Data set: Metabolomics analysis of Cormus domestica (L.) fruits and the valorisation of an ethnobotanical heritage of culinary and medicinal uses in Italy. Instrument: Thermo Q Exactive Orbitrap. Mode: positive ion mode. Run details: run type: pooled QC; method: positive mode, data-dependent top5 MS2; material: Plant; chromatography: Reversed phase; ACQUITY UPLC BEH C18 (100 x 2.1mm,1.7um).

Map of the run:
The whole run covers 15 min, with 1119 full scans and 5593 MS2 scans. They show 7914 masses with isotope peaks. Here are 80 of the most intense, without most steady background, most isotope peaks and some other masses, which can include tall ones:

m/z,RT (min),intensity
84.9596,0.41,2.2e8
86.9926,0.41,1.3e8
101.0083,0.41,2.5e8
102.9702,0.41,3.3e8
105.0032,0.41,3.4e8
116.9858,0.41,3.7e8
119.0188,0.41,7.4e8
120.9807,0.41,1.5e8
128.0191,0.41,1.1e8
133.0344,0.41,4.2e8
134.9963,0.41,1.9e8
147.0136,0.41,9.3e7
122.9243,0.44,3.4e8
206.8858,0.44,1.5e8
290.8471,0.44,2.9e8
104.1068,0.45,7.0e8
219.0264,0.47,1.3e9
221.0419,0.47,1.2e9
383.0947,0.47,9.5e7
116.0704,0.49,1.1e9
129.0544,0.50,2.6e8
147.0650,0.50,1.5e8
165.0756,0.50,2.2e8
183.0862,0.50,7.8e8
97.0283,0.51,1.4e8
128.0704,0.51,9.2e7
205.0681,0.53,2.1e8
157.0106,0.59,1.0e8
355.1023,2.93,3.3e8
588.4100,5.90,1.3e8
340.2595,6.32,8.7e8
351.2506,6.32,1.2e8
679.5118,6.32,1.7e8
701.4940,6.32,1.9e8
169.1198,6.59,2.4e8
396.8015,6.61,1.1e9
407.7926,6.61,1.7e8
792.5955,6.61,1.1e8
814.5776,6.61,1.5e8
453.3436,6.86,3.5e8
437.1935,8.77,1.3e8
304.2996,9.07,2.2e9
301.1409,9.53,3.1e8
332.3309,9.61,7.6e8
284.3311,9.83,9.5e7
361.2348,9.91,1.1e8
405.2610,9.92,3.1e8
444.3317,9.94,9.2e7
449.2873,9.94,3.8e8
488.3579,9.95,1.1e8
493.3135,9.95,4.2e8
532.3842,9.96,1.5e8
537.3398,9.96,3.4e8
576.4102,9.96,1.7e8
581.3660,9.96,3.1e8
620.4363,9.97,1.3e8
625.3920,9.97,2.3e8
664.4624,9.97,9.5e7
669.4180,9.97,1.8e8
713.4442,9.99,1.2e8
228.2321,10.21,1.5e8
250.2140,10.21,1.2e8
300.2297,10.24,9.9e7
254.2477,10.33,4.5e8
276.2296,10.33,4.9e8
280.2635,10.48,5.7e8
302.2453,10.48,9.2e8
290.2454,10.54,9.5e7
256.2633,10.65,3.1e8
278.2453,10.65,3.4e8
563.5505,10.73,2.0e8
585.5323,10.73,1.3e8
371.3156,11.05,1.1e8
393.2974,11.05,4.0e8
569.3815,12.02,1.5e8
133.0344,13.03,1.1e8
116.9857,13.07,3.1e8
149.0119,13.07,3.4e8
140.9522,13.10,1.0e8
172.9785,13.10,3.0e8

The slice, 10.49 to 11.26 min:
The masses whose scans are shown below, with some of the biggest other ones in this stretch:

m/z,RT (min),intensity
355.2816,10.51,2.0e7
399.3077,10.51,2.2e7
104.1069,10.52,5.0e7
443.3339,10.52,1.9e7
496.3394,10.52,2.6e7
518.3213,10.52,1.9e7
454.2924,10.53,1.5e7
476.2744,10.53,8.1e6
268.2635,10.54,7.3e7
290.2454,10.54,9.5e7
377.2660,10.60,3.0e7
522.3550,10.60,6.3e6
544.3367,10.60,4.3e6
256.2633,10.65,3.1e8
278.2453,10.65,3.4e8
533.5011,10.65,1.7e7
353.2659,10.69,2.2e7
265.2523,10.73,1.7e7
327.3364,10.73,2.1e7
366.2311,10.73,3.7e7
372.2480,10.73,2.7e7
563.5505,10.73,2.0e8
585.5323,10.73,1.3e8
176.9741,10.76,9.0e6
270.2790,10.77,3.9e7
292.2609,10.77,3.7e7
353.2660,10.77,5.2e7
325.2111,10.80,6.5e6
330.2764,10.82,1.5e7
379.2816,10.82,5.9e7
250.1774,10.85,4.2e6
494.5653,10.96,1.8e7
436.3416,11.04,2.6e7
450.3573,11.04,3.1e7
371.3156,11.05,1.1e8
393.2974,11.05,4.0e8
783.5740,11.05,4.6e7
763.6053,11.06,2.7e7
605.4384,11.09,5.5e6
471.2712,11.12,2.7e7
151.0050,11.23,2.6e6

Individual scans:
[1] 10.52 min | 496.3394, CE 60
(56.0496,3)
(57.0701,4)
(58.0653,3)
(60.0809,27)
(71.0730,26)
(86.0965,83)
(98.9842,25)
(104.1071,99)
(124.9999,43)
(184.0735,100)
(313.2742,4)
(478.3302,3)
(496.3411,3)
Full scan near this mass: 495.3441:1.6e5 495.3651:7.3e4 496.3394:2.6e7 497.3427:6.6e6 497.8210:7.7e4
Fragments are those of a lysophosphatidylcholine. Mass fits LPC 16:0, C24H50NO7P, as [M+H]+. The spectrum gives chain length, not branching or attachment site.
Fragment ions:
  60.0809: C3H10N+
  86.0965: C5H12N+
  98.9842: H4O4P+
  104.1071: C5H14NO+
  124.9999: C2H6O4P+
  184.0735: C5H15NO4P+
  496.3411: C24H51NO7P+ precursor

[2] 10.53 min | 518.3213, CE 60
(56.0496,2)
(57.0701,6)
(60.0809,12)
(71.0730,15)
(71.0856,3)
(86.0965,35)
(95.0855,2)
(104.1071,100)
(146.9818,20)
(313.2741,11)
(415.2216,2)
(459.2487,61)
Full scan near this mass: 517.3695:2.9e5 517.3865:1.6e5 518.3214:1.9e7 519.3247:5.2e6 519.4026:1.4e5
Elutes with scan 1, and together they fit one molecule, C24H50NO7P, as [M+H]+ there and [M+Na]+ here. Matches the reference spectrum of LPC 16:0: C24H50NO7P, ion [M+Na]+. The spectrum gives chain length, not branching or attachment site. Compound class: lysophosphatidylcholine.
Fragment ions:
  57.0701: C4H9+
  60.0809: C3H10N+
  71.0856: C5H11+
  86.0965: C5H12N+
  95.0855: C7H11+
  104.1071: C5H14NO+
  146.9818: C2H5NaO4P+
  313.2741: C19H37O3+
  415.2216: C19H37NaO6P+
  459.2487: C21H41NaO7P+ (C3H9N lost)

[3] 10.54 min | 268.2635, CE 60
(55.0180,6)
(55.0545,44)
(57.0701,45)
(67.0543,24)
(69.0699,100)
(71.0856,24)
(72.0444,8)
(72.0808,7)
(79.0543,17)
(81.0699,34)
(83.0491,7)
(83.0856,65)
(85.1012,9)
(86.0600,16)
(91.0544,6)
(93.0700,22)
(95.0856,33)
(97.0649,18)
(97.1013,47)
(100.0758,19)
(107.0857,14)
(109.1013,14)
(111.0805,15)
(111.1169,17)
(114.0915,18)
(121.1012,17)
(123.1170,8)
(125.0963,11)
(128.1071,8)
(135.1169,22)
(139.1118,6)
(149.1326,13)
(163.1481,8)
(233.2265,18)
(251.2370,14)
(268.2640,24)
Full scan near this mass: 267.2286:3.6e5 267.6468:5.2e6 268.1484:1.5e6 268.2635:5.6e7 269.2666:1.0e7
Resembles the [M+H]+ spectrum of FA 18:1 amide (m/z 282.2791); the precursor differs by -CH2. Ion C17H34NO+, neutral C17H33NO. Suggests one CH2 fewer (demethylated form or lower homolog).
Fragment ions:
  55.0180: C3H3O+
  55.0545: C4H7+
  57.0701: C4H9+
  67.0543: C5H7+
  69.0699: C5H9+
  71.0856: C5H11+
  72.0444: C3H6NO+
  72.0808: C4H10N+
  79.0543: C6H7+
  81.0699: C6H9+
  83.0491: C5H7O+
  83.0856: C6H11+
  85.1012: C6H13+
  86.0600: C4H8NO+
  93.0700: C7H9+
  95.0856: C7H11+
  97.0649: C6H9O+
  97.1013: C7H13+
  100.0758: C5H10NO+
  107.0857: C8H11+
  109.1013: C8H13+
  111.0805: C7H11O+
  111.1169: C8H15+
  114.0915: C6H12NO+
  121.1012: C9H13+
  123.1170: C9H15+
  125.0963: C8H13O+
  128.1071: C7H14NO+
  135.1169: C10H15+
  139.1118: C9H15O+
  233.2265: C17H29+ (H2O + NH3 lost)
  251.2370: C17H31O+ (NH3 lost)
  268.2640: C17H34NO+ precursor

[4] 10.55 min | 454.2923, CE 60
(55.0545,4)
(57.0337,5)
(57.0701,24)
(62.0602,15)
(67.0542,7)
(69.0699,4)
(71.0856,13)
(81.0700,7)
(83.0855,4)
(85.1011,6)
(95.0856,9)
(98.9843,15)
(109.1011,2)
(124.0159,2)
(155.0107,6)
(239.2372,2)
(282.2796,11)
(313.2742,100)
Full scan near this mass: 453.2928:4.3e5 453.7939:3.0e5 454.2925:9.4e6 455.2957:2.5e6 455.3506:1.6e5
[M+H]+ of LPE 16:0, C21H44NO7P (rule-based lipid annotation). The spectrum gives chain length, not branching or attachment site.
Fragment ions:
  57.0337: C3H5O+
  57.0701: C4H9+
  62.0602: C2H8NO+
  67.0542: C5H7+
  71.0856: C5H11+
  81.0700: C6H9+
  85.1011: C6H13+
  95.0856: C7H11+
  98.9843: H4O4P+
  155.0107: C3H8O5P+
  282.2796: C18H36NO+
  313.2742: C19H37O3+

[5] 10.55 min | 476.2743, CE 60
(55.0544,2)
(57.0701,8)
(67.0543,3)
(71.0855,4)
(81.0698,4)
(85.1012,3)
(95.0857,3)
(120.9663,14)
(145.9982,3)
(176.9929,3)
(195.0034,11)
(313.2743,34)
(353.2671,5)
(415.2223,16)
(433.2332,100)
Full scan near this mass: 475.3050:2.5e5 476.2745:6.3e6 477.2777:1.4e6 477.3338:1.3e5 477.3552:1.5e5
Comes out with scan 4, and the two masses fit one molecule, C21H44NO7P, as [M+H]+ there and [M+Na]+ here. C21H44NO7P, seen as [M+Na]+: LPE 16:0. The spectrum gives chain length, not branching or attachment site. Class: lysophosphatidylethanolamine.
Fragment ions:
  57.0701: C4H9+
  67.0543: C5H7+
  71.0855: C5H11+
  81.0698: C6H9+
  85.1012: C6H13+
  95.0857: C7H11+
  145.9982: C2H6NNaO3P+
  176.9929: C3H7NaO5P+
  195.0034: C3H9NaO6P+
  313.2743: C19H37O3+
  353.2671: C19H38NaO4+
  415.2223: C19H37NaO6P+ (C2H7NO lost)
  433.2332: C19H39NaO7P+ (C2H5N lost)

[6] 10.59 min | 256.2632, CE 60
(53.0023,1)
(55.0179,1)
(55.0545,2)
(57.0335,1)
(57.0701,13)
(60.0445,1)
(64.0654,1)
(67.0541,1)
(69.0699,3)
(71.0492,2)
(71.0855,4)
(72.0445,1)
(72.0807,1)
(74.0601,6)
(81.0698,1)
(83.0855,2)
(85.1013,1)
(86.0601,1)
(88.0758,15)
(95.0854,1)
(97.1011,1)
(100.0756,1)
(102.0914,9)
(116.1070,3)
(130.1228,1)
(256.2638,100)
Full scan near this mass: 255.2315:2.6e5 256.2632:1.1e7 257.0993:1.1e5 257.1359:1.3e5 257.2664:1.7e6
[M+H]+ of Palmitamide (C16H33NO); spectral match. CCCCCCCCCCCCCCCC(N)=O Branching and double-bond position are not determined by this spectrum.
Fragment ions:
  55.0545: C4H7+
  57.0701: C4H9+
  67.0541: C5H7+
  69.0699: C5H9+
  71.0492: C4H7O+
  71.0855: C5H11+
  74.0601: C3H8NO+
  81.0698: C6H9+
  83.0855: C6H11+
  85.1013: C6H13+
  86.0601: C4H8NO+
  88.0758: C4H10NO+
  95.0854: C7H11+
  97.1011: C7H13+
  100.0756: C5H10NO+
  102.0914: C5H12NO+
  116.1070: C6H14NO+
  130.1228: C7H16NO+
  256.2638: C16H34NO+ precursor

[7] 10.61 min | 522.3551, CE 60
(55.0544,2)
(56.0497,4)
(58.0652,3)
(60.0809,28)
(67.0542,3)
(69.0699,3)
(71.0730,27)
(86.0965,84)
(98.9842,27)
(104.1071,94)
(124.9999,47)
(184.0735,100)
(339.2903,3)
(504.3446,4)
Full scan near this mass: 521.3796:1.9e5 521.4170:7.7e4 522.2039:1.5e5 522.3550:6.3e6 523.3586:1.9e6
Fragments are those of a lysophosphatidylcholine. Mass fits LPC 18:1, C26H52NO7P, as [M+H]+.
Fragment ions:
  60.0809: C3H10N+
  86.0965: C5H12N+
  98.9842: H4O4P+
  104.1071: C5H14NO+
  124.9999: C2H6O4P+
  184.0735: C5H15NO4P+

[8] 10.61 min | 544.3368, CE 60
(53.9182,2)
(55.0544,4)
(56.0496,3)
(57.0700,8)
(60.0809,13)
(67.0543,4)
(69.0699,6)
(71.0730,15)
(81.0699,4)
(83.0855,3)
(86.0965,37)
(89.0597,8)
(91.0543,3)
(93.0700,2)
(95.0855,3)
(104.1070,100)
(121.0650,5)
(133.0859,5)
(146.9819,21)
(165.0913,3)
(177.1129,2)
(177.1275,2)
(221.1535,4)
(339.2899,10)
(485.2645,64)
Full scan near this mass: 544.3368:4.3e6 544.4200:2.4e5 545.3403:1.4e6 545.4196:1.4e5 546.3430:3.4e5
Comes out with scan 7, and the two masses fit one molecule, C26H52NO7P, as [M+H]+ there and [M+Na]+ here. Level 3: C26H52NO7P | [M+Na]+ | LPC 18:1 or isomer. The chain is known only by its carbons and double bonds. Compound class: lysophosphatidylcholine.
Fragment ions:
  81.0699: C6H9+
  83.0855: C6H11+
  86.0965: C5H12N+
  95.0855: C7H11+
  104.1070: C5H14NO+
  146.9819: C2H5NaO4P+
  339.2899: C21H39O3+
  485.2645: C23H43NaO7P+ (C3H9N lost)

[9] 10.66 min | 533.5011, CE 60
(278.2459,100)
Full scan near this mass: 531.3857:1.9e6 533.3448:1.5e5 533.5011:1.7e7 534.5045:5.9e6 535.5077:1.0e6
Elutes with scan 6, and together they fit one molecule, C16H33NO, as [M+H]+ there and [2M+Na]+ here. So this ion is probably C32H66N2NaO2+.
Fragment ions:
  278.2459: C16H33NNaO+

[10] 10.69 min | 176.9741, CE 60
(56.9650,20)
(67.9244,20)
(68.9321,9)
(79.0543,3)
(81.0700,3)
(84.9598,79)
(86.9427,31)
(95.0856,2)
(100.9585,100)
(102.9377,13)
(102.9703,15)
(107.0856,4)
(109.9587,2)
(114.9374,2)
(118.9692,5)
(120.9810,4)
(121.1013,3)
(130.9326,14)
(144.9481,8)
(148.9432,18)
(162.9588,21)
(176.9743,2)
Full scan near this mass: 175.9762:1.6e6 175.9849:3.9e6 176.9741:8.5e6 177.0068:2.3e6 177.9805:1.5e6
Likely inorganic or metal-containing ion. (p = 0.80)

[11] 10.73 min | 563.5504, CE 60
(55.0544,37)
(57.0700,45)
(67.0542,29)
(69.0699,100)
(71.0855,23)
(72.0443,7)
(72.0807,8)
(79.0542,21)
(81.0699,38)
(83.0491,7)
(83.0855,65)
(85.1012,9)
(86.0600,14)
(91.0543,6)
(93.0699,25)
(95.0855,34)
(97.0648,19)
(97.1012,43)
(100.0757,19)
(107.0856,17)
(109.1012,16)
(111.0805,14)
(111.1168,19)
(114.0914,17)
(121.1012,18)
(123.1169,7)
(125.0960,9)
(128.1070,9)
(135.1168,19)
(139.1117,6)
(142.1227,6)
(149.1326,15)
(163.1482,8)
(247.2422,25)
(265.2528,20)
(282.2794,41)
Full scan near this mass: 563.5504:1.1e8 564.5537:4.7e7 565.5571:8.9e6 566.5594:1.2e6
Ion formula C36H71N2O2+; adduct and structure open. (p = 1.00). Likely class: Fatty Acyls.
Fragment ions:
  55.0544: C4H7+
  57.0700: C4H9+
  67.0542: C5H7+
  69.0699: C5H9+
  71.0855: C5H11+
  72.0443: C3H6NO+
  72.0807: C4H10N+
  79.0542: C6H7+
  81.0699: C6H9+
  83.0491: C5H7O+
  83.0855: C6H11+
  85.1012: C6H13+
  86.0600: C4H8NO+
  91.0543: C7H7+
  93.0699: C7H9+
  95.0855: C7H11+
  97.0648: C6H9O+
  97.1012: C7H13+
  100.0757: C5H10NO+
  107.0856: C8H11+
  109.1012: C8H13+
  111.0805: C7H11O+
  111.1168: C8H15+
  114.0914: C6H12NO+
  121.1012: C9H13+
  123.1169: C9H15+
  125.0960: C8H13O+
  128.1070: C7H14NO+
  135.1168: C10H15+
  139.1117: C9H15O+
  142.1227: C8H16NO+
  149.1326: C11H17+
  163.1482: C12H19+
  247.2422: C18H31+
  265.2528: C18H33O+
  282.2794: C18H36NO+

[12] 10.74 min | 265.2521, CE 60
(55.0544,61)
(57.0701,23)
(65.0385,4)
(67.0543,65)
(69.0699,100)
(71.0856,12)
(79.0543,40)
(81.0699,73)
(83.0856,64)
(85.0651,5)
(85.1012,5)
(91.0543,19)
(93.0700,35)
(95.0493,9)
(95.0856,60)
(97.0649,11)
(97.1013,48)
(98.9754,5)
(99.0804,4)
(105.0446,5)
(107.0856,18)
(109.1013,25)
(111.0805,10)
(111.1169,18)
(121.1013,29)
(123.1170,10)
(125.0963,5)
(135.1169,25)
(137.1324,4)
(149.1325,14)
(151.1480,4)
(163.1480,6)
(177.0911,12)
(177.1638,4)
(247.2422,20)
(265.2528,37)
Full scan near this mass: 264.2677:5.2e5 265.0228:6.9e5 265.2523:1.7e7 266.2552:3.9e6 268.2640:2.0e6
Appears at about the same time as scan 11, which has this ion among its fragments, so it may be a piece broken off in the ion source. Without that clue: Ion formula C18H33O+; adduct and structure open. (p = 1.00). Likely class: Fatty Acyls.
Fragment ions:
  55.0544: C4H7+
  57.0701: C4H9+
  65.0385: C5H5+
  67.0543: C5H7+
  69.0699: C5H9+
  71.0856: C5H11+
  79.0543: C6H7+
  81.0699: C6H9+
  83.0856: C6H11+
  85.0651: C5H9O+
  85.1012: C6H13+
  91.0543: C7H7+
  93.0700: C7H9+
  95.0493: C6H7O+
  95.0856: C7H11+
  97.0649: C6H9O+
  97.1013: C7H13+
  99.0804: C6H11O+
  107.0856: C8H11+
  109.1013: C8H13+
  111.0805: C7H11O+
  111.1169: C8H15+
  121.1013: C9H13+
  123.1170: C9H15+
  125.0963: C8H13O+
  135.1169: C10H15+
  149.1325: C11H17+
  151.1480: C11H19+
  163.1480: C12H19+
  177.1638: C13H21+ (C5H12O lost)
  247.2422: C18H31+ (H2O lost)
  265.2528: C18H33O+ precursor

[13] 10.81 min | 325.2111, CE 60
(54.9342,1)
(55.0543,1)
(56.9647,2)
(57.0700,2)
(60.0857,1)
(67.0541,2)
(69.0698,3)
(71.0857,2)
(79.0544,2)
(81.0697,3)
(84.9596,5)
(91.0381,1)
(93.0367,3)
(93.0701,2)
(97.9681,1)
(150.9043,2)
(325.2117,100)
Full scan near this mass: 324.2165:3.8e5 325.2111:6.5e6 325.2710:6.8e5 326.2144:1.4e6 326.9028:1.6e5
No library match. No confident formula. By mass alone: 93.0701 C7H9+, 81.0697 C6H9+, 79.0544 C6H7+, 71.0857 C5H11+, 69.0698 C5H9+, 67.0541 C5H7+, 57.0700 C4H9+, 55.0543 C4H7+.

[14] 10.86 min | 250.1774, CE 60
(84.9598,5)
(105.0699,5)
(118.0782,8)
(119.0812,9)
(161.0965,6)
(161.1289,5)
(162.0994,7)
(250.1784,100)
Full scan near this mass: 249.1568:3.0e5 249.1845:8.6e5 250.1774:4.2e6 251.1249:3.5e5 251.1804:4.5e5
Ion formula C13H25NNaO2+; adduct and structure open. This ion alone may not settle the call.

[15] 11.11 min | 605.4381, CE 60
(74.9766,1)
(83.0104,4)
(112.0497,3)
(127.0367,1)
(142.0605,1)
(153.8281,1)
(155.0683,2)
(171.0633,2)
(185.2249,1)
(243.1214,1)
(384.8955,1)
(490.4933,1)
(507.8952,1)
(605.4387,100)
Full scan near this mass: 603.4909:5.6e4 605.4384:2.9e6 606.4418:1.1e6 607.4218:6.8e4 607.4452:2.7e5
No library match. Formula candidates: C34H62NaO7+, score 0.53. The first would be C34H62O7 as [M+Na]+. Assuming C34H62NaO7+: peaks explained: 243.1214 C10H20NaO5+, 171.0633 C6H12NaO4+, 155.0683 C6H12NaO3+, 127.0367 C4H8NaO3+, 83.0104 C2H4NaO2+.

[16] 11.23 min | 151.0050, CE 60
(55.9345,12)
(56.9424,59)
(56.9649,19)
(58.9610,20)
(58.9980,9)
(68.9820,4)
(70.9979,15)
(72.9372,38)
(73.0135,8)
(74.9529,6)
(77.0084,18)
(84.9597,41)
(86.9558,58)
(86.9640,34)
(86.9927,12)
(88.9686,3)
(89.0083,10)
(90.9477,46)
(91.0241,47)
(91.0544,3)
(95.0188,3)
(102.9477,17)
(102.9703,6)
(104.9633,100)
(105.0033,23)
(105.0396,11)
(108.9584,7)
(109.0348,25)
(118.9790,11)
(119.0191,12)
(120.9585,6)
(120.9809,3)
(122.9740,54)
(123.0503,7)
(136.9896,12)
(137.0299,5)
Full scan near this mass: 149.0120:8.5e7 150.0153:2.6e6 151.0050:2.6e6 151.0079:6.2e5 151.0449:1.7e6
Likely inorganic or metal-containing ion. (p = 0.80) The spectrum may be mixed.

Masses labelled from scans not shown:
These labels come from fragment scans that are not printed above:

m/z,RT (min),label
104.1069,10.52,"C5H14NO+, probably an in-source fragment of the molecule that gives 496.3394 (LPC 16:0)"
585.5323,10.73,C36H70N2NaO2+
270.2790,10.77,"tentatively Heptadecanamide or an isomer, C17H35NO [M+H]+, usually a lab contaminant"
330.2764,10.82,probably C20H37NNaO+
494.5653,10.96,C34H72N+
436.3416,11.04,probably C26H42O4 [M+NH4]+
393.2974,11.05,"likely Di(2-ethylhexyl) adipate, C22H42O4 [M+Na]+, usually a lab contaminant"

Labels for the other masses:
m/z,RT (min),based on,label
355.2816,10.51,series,"likely an ethoxylated polymer, one of a series 44.026 Da apart in neutral mass"
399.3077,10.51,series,"likely an ethoxylated polymer, one of a series 44.026 Da apart in neutral mass"
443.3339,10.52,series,"likely an ethoxylated polymer, one of a series 44.026 Da apart in neutral mass"
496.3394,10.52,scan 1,"LPC 16:0, C24H50NO7P [M+H]+"
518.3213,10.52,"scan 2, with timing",probably [M+Na]+ of the molecule that gives 496.3394 (LPC 16:0)
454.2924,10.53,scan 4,"LPE 16:0, C21H44NO7P [M+H]+"
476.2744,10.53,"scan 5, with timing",probably [M+Na]+ of the molecule that gives 454.2924 (LPE 16:0)
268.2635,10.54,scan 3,probably C17H33NO [M+H]+
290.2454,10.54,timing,probably [M+Na]+ of the molecule that gives 268.2635 (C17H33NO)
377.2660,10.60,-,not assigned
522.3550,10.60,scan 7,"LPC 18:1, C26H52NO7P [M+H]+"
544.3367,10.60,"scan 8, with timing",probably [M+Na]+ of the molecule that gives 522.3550 (LPC 18:1)
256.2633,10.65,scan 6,"putatively Palmitamide or an isomer, C16H33NO [M+H]+, usually a lab contaminant"
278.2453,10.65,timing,"probably [M+Na]+ of the molecule that gives 256.2633 (putatively Palmitamide or an isomer), usually a lab contaminant"
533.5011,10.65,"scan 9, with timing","probably [2M+Na]+ of the molecule that gives 256.2633 (putatively Palmitamide or an isomer), usually a lab contaminant"
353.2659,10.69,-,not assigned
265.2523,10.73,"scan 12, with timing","C18H33O+, probably an in-source fragment of the molecule that gives 563.5505 (C36H71N2O2+)"
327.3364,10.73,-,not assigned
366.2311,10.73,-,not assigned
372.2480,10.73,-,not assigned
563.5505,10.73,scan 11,C36H71N2O2+
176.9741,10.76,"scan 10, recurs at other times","probably an inorganic or metal-containing ion (perhaps background, or a peak's tail)"
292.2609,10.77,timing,"probably [M+Na]+ of the molecule that gives 270.2790 (tentatively Heptadecanamide or an isomer), usually a lab contaminant"
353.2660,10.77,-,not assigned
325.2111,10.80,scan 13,not assigned
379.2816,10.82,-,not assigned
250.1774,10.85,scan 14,probably C13H25NNaO2+
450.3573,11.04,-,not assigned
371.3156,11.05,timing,"probably [M+H]+ of the molecule that gives 393.2974 (likely Di(2-ethylhexyl) adipate), usually a lab contaminant"
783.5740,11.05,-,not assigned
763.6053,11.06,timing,"probably [2M+Na]+ of the molecule that gives 393.2974 (likely Di(2-ethylhexyl) adipate), usually a lab contaminant"
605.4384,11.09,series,"likely an ethoxylated polymer, one of a series 44.026 Da apart in neutral mass"
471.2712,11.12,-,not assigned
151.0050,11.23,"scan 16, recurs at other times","probably an inorganic or metal-containing ion (perhaps background, or a peak's tail)"

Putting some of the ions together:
- At 10.52 min, 3 masses probably come from one molecule, LPC 16:0 (C24H50NO7P): 496.3394 [M+H]+, 518.3213 [M+Na]+ and 104.1069 fragment.
- At 10.53 min, 2 masses probably come from one molecule, LPE 16:0 (C21H44NO7P): 454.2924 [M+H]+ and 476.2744 [M+Na]+.
- At 10.54 min, 2 masses probably come from one molecule, C17H33NO: 268.2635 [M+H]+ and 290.2454 [M+Na]+.
- At 10.60 min, 2 masses probably come from one molecule, LPC 18:1 (C26H52NO7P): 522.3550 [M+H]+ and 544.3367 [M+Na]+.
- At 10.65 min, 3 masses probably come from one molecule, putatively Palmitamide or an isomer (C16H33NO), usually a lab contaminant: 256.2633 [M+H]+, 278.2453 [M+Na]+ and 533.5011 [2M+Na]+.
- At 10.77 min, 2 masses probably come from one molecule, tentatively Heptadecanamide or an isomer (C17H35NO), usually a lab contaminant: 270.2790 [M+H]+ and 292.2609 [M+Na]+.
- At 11.05 min, 3 masses probably come from one molecule, likely Di(2-ethylhexyl) adipate (C22H42O4), usually a lab contaminant: 393.2974 [M+Na]+, 371.3156 [M+H]+ and 763.6053 [2M+Na]+.